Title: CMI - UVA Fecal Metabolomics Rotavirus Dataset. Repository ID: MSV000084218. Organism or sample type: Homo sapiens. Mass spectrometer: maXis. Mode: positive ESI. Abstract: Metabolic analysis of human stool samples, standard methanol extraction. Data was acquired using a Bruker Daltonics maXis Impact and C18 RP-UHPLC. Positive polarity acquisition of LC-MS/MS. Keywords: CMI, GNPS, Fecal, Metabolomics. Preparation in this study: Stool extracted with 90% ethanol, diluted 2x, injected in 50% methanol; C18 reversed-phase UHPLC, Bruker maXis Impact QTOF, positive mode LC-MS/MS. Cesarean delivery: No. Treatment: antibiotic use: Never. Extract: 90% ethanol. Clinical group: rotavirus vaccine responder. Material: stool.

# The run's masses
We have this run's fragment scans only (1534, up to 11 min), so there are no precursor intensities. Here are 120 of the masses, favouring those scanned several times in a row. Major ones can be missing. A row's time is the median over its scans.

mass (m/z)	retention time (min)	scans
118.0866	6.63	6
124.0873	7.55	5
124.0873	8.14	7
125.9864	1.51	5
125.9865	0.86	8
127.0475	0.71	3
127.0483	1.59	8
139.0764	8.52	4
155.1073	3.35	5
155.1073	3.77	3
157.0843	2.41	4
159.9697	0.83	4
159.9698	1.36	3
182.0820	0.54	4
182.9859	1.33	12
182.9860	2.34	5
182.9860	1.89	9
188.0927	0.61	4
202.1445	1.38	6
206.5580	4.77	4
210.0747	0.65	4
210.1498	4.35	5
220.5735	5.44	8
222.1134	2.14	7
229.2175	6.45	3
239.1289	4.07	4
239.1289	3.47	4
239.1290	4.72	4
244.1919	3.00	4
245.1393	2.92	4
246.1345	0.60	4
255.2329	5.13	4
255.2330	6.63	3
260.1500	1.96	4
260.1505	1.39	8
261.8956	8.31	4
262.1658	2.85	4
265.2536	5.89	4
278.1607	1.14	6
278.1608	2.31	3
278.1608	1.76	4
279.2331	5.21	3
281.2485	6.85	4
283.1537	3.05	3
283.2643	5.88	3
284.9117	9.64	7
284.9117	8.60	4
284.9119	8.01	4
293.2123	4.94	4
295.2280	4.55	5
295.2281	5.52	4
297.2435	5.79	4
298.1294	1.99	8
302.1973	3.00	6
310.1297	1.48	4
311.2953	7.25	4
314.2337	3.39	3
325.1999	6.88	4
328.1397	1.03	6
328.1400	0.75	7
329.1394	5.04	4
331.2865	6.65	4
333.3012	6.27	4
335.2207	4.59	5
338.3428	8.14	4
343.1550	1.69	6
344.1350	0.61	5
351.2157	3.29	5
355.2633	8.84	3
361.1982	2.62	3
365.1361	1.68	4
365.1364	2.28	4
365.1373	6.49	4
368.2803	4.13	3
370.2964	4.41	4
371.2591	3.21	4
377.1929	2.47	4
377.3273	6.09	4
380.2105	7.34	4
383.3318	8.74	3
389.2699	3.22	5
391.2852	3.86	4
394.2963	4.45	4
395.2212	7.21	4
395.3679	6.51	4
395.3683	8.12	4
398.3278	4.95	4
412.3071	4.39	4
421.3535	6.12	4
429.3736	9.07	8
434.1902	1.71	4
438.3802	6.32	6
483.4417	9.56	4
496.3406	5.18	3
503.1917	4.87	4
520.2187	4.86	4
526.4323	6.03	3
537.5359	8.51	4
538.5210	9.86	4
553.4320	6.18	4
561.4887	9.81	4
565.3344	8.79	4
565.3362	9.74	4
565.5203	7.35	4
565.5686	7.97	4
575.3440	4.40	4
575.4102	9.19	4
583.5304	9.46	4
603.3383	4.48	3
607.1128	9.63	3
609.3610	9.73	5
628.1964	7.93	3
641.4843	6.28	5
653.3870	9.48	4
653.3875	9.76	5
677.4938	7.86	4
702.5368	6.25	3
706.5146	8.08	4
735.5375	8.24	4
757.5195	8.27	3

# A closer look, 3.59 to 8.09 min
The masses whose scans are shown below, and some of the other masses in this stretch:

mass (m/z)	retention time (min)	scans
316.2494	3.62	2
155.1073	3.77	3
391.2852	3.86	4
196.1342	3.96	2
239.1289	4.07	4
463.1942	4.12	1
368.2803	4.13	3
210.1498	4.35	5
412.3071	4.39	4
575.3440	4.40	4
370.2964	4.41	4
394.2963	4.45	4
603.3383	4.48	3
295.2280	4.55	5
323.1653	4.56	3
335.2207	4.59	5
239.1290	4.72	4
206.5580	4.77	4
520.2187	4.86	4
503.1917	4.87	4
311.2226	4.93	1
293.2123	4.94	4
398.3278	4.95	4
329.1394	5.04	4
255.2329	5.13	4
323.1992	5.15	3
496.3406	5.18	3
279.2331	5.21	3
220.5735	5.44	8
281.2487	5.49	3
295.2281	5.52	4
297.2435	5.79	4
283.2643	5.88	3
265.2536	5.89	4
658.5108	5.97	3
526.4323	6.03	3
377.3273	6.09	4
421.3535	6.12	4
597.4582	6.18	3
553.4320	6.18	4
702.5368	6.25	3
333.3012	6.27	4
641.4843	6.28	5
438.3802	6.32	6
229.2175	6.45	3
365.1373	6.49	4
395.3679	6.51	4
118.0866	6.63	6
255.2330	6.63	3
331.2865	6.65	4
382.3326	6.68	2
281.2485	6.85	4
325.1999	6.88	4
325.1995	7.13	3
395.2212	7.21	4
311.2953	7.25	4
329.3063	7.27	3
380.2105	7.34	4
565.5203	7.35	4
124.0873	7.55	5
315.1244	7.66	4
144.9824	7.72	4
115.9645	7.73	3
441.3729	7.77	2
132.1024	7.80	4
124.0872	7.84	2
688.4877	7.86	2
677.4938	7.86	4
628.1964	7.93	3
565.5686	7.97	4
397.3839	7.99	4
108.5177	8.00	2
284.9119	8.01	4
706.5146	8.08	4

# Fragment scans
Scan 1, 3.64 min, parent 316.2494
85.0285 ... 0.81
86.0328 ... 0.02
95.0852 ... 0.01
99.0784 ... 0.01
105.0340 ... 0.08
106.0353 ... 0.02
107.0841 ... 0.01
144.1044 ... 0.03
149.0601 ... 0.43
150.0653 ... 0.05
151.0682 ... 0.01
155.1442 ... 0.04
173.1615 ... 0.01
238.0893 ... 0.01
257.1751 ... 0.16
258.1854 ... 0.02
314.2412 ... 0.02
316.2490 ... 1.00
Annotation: Ion formula C17H34NO4+; adduct and structure open.
Peaks:
m/z 316.2490 C17H34NO4+ precursor
m/z 257.1751 C14H25O4+
m/z 155.1442 C10H19O+
m/z 149.0601 C9H9O2+
m/z 105.0340 C7H5O+
m/z 85.0285 C4H5O2+

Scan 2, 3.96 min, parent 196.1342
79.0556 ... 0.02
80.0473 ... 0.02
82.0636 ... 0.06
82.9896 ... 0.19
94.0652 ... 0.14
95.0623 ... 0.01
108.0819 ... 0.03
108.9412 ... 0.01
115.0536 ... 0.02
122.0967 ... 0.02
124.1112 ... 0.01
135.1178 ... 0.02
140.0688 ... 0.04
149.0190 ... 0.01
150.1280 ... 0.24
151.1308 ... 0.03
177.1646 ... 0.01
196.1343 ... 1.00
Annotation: Ion formula C11H18NO2+; adduct and structure open.
Peaks:
m/z 196.1343 C11H18NO2+ precursor
m/z 150.1280 C10H16N+
m/z 135.1178 C10H15+
m/z 122.0967 C8H12N+
m/z 115.0536 C9H7+
m/z 108.0819 C7H10N+
m/z 94.0652 C6H8N+

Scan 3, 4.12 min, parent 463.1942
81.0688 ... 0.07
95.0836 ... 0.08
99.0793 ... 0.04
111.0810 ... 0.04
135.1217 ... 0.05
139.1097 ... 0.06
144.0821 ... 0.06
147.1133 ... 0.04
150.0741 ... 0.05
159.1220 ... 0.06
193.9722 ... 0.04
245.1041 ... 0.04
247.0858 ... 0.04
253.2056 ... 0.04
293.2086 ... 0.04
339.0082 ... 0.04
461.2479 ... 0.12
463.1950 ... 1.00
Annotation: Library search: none. No formula scored well. Small ions: 147.1133 C6H15N2O2+, 111.0810 C7H11O+.

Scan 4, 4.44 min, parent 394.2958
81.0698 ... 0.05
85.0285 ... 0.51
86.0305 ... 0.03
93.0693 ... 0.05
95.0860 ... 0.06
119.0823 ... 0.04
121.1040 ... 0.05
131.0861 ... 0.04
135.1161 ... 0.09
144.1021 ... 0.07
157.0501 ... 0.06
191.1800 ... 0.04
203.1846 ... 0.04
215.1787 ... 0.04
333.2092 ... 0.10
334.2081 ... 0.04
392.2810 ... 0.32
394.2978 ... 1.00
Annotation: Ion formula C23H40NO4+; adduct and structure open. Likely class: Fatty Acyls.
Peaks:
m/z 394.2978 C23H40NO4+ precursor
m/z 191.1800 C14H23+
m/z 157.0501 C7H9O4+
m/z 144.1021 C7H14NO2+
m/z 131.0861 C10H11+
m/z 95.0860 C7H11+
m/z 93.0693 C7H9+
m/z 85.0285 C4H5O2+
m/z 81.0698 C6H9+

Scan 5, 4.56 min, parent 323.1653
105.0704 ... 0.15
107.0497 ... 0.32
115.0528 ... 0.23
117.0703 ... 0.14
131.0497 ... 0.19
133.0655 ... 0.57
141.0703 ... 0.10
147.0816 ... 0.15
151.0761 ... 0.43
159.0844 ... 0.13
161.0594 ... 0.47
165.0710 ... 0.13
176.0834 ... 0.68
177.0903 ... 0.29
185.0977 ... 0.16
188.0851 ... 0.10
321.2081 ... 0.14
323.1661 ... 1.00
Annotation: Ion formula C21H23O3+; adduct and structure open.
Peaks:
m/z 323.1661 C21H23O3+ precursor
m/z 176.0834 C11H12O2+•
m/z 165.0710 C13H9+
m/z 161.0594 C10H9O2+
m/z 151.0761 C9H11O2+
m/z 147.0816 C10H11O+
m/z 141.0703 C11H9+
m/z 133.0655 C9H9O+
m/z 131.0497 C9H7O+
m/z 117.0703 C9H9+
m/z 107.0497 C7H7O+
m/z 105.0704 C8H9+

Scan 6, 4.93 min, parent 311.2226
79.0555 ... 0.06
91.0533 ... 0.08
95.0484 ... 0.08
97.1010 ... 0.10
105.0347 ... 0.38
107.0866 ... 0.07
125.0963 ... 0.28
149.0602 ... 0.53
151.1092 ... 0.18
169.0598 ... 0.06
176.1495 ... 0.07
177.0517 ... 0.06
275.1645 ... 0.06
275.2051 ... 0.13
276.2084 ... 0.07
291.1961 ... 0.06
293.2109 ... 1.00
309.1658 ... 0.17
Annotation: Ion C18H31O4+, likely [M+H]+ of C18H30O4; structure open.
Peaks:
m/z 293.2109 C18H29O3+
m/z 149.0602 C9H9O2+
m/z 125.0963 C8H13O+
m/z 107.0866 C8H11+
m/z 105.0347 C7H5O+
m/z 97.1010 C7H13+

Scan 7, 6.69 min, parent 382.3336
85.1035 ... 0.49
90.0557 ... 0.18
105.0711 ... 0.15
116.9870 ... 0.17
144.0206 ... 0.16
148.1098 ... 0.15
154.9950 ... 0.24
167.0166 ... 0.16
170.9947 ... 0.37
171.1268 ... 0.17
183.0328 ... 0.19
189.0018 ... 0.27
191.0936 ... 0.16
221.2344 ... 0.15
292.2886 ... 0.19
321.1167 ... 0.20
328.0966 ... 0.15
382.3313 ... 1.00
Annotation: Ion formula C23H44NO3+; adduct and structure open. A better scan would help confirm this. Some main peaks are unassigned, so the spectrum may be mixed.

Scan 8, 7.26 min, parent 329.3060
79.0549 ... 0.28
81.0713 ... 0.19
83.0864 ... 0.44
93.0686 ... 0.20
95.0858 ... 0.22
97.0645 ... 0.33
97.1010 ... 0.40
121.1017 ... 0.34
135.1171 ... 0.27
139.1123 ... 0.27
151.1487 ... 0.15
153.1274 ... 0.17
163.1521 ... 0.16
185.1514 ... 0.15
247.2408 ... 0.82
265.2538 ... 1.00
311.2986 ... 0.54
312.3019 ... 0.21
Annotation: Ion C20H41O3+, likely [M+H]+ of C20H40O3; structure open. Likely class: Fatty Acyls.
Peaks:
m/z 265.2538 C18H33O+
m/z 153.1274 C10H17O+
m/z 151.1487 C11H19+
m/z 139.1123 C9H15O+
m/z 135.1171 C10H15+
m/z 121.1017 C9H13+
m/z 97.1010 C7H13+
m/z 97.0645 C6H9O+
m/z 95.0858 C7H11+
m/z 83.0864 C6H11+
m/z 79.0549 C6H7+
Possible structures for C20H40O3 [M+H]+ (probability):
9% ethyl 12-hydroxyoctadecanoate, CCCCCCC(O)CCCCCCCCCCC(=O)OCC
7% ethyl 10-hydroxyoctadecanoate, CCCCCCCCC(O)CCCCCCCCC(=O)OCC
6% ethyl 9-hydroxyoctadecanoate, CCCCCCCCCC(O)CCCCCCCC(=O)OCC
78% something else

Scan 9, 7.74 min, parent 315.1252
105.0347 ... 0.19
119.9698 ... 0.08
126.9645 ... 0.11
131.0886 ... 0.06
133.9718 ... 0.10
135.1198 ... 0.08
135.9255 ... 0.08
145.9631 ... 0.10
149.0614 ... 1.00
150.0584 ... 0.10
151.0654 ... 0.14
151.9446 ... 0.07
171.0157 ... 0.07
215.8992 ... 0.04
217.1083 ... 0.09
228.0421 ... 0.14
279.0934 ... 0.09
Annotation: Ion formula C18H19O5+; adduct and structure open. A better scan would help confirm this. Some main peaks are unassigned, so the spectrum may be mixed.

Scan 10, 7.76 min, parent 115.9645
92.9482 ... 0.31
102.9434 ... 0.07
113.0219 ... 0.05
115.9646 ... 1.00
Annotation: Likely inorganic or metal-containing ion. A better scan would help confirm this.

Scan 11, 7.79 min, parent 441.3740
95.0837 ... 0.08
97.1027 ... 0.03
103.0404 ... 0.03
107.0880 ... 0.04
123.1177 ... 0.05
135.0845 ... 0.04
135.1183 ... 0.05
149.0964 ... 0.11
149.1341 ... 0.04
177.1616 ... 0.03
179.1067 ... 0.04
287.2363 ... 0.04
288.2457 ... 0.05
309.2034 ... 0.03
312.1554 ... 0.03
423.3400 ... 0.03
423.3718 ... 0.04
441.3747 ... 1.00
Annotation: Ion formula probably C30H49O2+.

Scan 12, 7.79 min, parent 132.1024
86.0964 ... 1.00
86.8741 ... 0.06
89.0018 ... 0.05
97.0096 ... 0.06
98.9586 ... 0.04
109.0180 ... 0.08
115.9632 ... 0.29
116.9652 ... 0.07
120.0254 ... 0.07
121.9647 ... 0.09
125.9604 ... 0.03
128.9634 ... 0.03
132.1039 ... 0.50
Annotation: [M+H]+ of C6H13NO2; a weak lead is Leucine, CC(C)CC(N)C(=O)O or something close to it. Likely class: Carboxylic acids and derivatives.
Peaks:
m/z 86.0964 C5H12N+

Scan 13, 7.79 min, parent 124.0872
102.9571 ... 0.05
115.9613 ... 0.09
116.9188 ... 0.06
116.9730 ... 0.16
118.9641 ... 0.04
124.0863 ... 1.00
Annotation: Ion formula probably C6H10N3+.

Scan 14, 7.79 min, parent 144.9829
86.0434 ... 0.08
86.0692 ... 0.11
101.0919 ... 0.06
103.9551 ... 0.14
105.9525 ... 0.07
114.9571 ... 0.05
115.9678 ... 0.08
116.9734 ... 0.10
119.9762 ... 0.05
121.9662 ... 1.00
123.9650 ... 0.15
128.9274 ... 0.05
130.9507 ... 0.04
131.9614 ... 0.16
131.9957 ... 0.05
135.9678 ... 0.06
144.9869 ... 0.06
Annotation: Likely inorganic or metal-containing ion.

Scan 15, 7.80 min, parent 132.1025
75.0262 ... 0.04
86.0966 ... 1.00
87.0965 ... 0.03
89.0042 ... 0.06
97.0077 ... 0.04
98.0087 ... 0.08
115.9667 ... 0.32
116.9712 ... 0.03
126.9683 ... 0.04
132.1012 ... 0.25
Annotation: [M+H]+ of C6H13NO2; a weak lead is Leucine, CC(C)CC(N)C(=O)O or something close to it. Likely class: Carboxylic acids and derivatives.
Peaks:
m/z 132.1012 C6H14NO2+ precursor
m/z 86.0966 C5H12N+

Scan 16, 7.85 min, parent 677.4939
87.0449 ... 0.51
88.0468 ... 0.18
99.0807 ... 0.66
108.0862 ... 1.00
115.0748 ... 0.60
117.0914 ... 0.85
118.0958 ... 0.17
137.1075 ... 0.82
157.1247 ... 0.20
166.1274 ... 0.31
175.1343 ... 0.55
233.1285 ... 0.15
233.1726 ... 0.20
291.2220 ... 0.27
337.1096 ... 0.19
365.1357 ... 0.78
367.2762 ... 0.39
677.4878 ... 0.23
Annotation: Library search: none. No formula scored well. Small ions: 137.1075 C8H13N2+, 117.0914 C6H13O2+, 99.0807 C6H11O+, 87.0449 C4H7O2+.

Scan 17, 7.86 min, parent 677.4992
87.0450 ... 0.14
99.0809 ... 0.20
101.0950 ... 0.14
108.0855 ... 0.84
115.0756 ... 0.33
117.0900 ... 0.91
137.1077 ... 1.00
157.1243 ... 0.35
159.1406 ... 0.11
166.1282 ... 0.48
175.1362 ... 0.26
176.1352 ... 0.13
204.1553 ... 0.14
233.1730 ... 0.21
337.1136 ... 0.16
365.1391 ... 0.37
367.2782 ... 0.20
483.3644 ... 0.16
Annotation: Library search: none. No formula scored well. Small ions: 137.1077 C8H13N2+, 115.0756 C6H11O2+, 99.0809 C6H11O+, 87.0450 C4H7O2+.

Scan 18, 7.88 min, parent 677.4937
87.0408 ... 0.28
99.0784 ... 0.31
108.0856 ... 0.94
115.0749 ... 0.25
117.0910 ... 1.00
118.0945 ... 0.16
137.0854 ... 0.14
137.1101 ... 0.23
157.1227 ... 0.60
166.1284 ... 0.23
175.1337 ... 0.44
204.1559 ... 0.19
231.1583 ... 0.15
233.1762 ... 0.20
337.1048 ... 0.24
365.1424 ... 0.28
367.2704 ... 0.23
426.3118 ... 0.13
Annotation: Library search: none. No formula scored well. Small ions: 157.1227 C9H17O2+.

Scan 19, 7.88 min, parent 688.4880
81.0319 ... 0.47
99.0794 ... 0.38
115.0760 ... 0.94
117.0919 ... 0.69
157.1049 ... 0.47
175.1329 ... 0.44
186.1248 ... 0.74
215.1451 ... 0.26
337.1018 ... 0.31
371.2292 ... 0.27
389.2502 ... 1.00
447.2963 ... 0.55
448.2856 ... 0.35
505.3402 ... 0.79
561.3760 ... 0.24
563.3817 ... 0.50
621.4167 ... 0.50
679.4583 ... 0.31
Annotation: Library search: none. No formula scored well. Small ions: 117.0919 C6H13O2+, 115.0760 C6H11O2+.

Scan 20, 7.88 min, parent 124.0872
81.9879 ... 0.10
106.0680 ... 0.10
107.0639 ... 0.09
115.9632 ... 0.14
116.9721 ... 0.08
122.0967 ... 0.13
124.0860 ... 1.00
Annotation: Ion C6H10N3+, likely [M+H]+ of C6H9N3; structure open.

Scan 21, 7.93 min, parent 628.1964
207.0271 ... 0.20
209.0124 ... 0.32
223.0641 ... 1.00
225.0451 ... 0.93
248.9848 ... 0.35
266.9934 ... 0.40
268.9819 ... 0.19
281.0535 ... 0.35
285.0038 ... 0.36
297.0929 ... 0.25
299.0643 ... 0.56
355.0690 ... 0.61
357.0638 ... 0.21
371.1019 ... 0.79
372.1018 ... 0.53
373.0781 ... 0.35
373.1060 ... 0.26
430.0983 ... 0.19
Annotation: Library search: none. No formula scored well.

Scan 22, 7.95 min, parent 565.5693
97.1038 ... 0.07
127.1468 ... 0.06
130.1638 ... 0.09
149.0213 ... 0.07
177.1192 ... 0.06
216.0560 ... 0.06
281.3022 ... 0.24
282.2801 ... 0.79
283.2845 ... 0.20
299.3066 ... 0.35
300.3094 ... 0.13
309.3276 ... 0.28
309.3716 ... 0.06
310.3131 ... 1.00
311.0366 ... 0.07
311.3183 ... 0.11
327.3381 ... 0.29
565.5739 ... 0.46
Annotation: Ion formula C36H73N2O2+; adduct and structure open. A better scan would help confirm this.
Peaks:
m/z 565.5739 C36H73N2O2+ precursor
m/z 327.3381 C20H43N2O+
m/z 309.3276 C20H41N2+
m/z 299.3066 C18H39N2O+
m/z 282.2801 C18H36NO+

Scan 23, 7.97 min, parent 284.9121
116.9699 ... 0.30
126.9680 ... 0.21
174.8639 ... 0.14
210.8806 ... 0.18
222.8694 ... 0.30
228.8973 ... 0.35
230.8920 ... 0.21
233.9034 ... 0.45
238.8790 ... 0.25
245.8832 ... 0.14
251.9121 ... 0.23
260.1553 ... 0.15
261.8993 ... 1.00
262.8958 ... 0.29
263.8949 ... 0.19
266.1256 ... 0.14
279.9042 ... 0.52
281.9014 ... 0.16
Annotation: Likely inorganic or metal-containing ion.

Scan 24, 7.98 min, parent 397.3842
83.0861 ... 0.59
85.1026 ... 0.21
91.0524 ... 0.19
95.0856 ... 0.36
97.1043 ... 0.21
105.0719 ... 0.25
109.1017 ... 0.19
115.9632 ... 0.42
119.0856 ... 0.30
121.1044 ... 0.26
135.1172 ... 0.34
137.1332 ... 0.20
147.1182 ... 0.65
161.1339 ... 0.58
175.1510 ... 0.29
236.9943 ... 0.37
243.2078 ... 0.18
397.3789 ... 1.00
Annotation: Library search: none. No formula scored well. Small ions: 137.1332 C10H17+, 135.1172 C10H15+, 119.0856 C9H11+, 109.1017 C8H13+, 95.0856 C7H11+, 83.0861 C6H11+.

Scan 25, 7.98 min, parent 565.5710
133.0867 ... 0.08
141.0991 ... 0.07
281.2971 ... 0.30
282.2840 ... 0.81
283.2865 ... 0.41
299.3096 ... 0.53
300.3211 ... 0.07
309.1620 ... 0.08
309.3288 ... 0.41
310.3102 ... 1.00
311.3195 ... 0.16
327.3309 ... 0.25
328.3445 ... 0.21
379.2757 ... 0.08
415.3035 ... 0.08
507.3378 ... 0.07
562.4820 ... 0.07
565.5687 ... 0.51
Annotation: Ion formula probably C36H73N2O2+. A better scan would help confirm this.
Peaks:
m/z 565.5687 C36H73N2O2+ precursor
m/z 310.3102 C20H40NO+
m/z 281.2971 C18H37N2+
Possible structures for C36H72N2O2 [M+H]+ (probability):
15% N-[2-(hexadecanoylamino)ethyl]octadecanamide, CCCCCCCCCCCCCCCCCC(=O)NCCNC(=O)CCCCCCCCCCCCCCC
8% N-[4-(hexadecanoylamino)butyl]hexadecanamide, CCCCCCCCCCCCCCCC(=O)NCCCCNC(=O)CCCCCCCCCCCCCCC
77% something else

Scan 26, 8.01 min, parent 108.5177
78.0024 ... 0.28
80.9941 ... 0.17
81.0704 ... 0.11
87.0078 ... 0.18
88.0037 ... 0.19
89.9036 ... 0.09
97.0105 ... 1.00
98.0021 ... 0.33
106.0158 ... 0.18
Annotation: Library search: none. No formula scored well.

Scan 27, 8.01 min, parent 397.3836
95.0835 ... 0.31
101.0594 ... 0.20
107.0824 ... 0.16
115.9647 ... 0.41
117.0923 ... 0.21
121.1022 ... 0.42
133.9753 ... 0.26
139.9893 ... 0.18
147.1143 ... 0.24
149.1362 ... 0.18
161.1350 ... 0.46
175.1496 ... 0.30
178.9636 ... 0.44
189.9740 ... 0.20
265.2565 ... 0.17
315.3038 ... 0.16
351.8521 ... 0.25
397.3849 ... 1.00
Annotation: Ion formula probably C29H49+. A better scan would help confirm this. Some main peaks are unassigned, so the spectrum may be mixed.

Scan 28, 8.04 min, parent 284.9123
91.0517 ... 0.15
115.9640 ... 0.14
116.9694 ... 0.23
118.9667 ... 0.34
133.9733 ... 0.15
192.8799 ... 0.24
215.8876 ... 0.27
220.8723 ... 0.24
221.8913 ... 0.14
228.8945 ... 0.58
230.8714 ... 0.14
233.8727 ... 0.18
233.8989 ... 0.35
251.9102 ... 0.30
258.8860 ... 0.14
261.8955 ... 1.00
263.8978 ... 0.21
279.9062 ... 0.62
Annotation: Likely inorganic or metal-containing ion.

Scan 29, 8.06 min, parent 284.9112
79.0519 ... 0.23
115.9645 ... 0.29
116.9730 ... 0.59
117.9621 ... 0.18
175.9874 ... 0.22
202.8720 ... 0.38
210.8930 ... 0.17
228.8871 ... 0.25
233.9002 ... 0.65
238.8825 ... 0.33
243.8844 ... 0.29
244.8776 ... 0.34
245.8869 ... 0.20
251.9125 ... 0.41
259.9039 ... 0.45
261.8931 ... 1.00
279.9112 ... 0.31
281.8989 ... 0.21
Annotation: Likely inorganic or metal-containing ion.

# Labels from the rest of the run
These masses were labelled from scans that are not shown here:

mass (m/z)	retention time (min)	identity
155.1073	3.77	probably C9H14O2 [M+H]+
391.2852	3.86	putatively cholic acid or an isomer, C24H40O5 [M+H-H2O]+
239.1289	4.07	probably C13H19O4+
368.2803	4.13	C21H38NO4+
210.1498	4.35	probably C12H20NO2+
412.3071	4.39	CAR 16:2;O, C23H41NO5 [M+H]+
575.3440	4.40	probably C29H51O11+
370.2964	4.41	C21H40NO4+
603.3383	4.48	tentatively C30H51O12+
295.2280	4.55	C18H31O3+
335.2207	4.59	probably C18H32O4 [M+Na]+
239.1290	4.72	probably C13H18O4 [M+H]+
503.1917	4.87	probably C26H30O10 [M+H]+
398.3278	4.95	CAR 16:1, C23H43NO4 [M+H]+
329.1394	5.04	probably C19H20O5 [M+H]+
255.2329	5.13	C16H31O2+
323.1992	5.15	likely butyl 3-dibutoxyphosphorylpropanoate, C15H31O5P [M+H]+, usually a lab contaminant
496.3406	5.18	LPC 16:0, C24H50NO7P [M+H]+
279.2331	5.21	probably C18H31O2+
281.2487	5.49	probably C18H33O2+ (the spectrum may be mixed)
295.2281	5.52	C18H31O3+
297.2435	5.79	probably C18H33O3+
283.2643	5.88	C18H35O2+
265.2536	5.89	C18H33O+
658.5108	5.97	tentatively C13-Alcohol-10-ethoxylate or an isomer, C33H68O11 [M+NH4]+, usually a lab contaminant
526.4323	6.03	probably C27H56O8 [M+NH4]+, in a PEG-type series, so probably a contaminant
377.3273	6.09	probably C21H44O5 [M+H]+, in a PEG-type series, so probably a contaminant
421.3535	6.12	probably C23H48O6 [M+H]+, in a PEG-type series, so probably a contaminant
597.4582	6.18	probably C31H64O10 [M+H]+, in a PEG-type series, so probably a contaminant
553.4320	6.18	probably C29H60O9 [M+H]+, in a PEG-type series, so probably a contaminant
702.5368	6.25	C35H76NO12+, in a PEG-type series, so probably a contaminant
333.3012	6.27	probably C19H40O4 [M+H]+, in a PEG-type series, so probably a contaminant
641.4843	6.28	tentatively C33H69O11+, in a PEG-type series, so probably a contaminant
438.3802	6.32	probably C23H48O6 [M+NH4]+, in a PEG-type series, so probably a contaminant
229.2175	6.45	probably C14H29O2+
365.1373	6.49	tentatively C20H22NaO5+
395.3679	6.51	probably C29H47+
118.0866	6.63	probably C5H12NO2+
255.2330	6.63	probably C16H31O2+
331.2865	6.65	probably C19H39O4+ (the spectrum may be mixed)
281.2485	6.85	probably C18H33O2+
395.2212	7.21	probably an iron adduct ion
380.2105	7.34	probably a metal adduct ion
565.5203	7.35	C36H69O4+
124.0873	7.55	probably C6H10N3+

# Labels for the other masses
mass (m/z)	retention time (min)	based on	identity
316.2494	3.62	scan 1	C17H34NO4+
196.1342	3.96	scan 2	C11H18NO2+
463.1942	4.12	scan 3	unassigned
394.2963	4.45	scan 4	C23H40NO4+
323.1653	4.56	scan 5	C21H23O3+
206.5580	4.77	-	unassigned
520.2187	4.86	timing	probably [M+NH4]+ of the molecule that gives 503.1917 (C26H30O10)
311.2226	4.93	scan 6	probably C18H30O4 [M+H]+
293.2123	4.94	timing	probably [M+H-H2O]+ of the molecule that gives 311.2226 (C18H30O4)
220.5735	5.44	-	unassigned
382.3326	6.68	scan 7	probably C23H44NO3+ (the spectrum may be mixed)
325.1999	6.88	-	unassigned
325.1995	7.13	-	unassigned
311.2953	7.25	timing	probably [M+H-H2O]+ of the molecule that gives 329.3063 (C20H40O3)
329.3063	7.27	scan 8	probably C20H40O3 [M+H]+
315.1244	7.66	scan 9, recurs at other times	probably C18H19O5+ (the spectrum may be mixed) (perhaps background, or a peak's tail)
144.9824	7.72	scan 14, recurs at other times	probably an inorganic or metal-containing ion (perhaps background, or a peak's tail)
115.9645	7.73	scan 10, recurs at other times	probably an inorganic or metal-containing ion (perhaps background, or a peak's tail)
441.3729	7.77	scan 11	tentatively C30H49O2+
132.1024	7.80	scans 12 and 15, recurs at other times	tentatively Leucine or an isomer, C6H13NO2 [M+H]+ (perhaps background, or a peak's tail)
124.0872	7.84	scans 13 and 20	probably C6H9N3 [M+H]+
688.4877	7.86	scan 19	unassigned
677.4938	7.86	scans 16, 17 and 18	unassigned
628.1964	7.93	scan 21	unassigned
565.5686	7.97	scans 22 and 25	probably C36H73N2O2+
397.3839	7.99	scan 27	tentatively C29H49+ (the spectrum may be mixed)
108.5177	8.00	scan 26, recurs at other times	unassigned (perhaps background, or a peak's tail)
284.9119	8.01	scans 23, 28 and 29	probably an inorganic or metal-containing ion
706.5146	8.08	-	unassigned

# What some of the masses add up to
- At 4.87 min, 2 masses probably come from one molecule, C26H30O10: 503.1917 [M+H]+ and 520.2187 [M+NH4]+.
- At 4.93 min, 2 masses probably come from one molecule, C18H30O4: 311.2226 [M+H]+ and 293.2123 [M+H-H2O]+.
- At 7.27 min, 2 masses probably come from one molecule, C20H40O3: 329.3063 [M+H]+ and 311.2953 [M+H-H2O]+.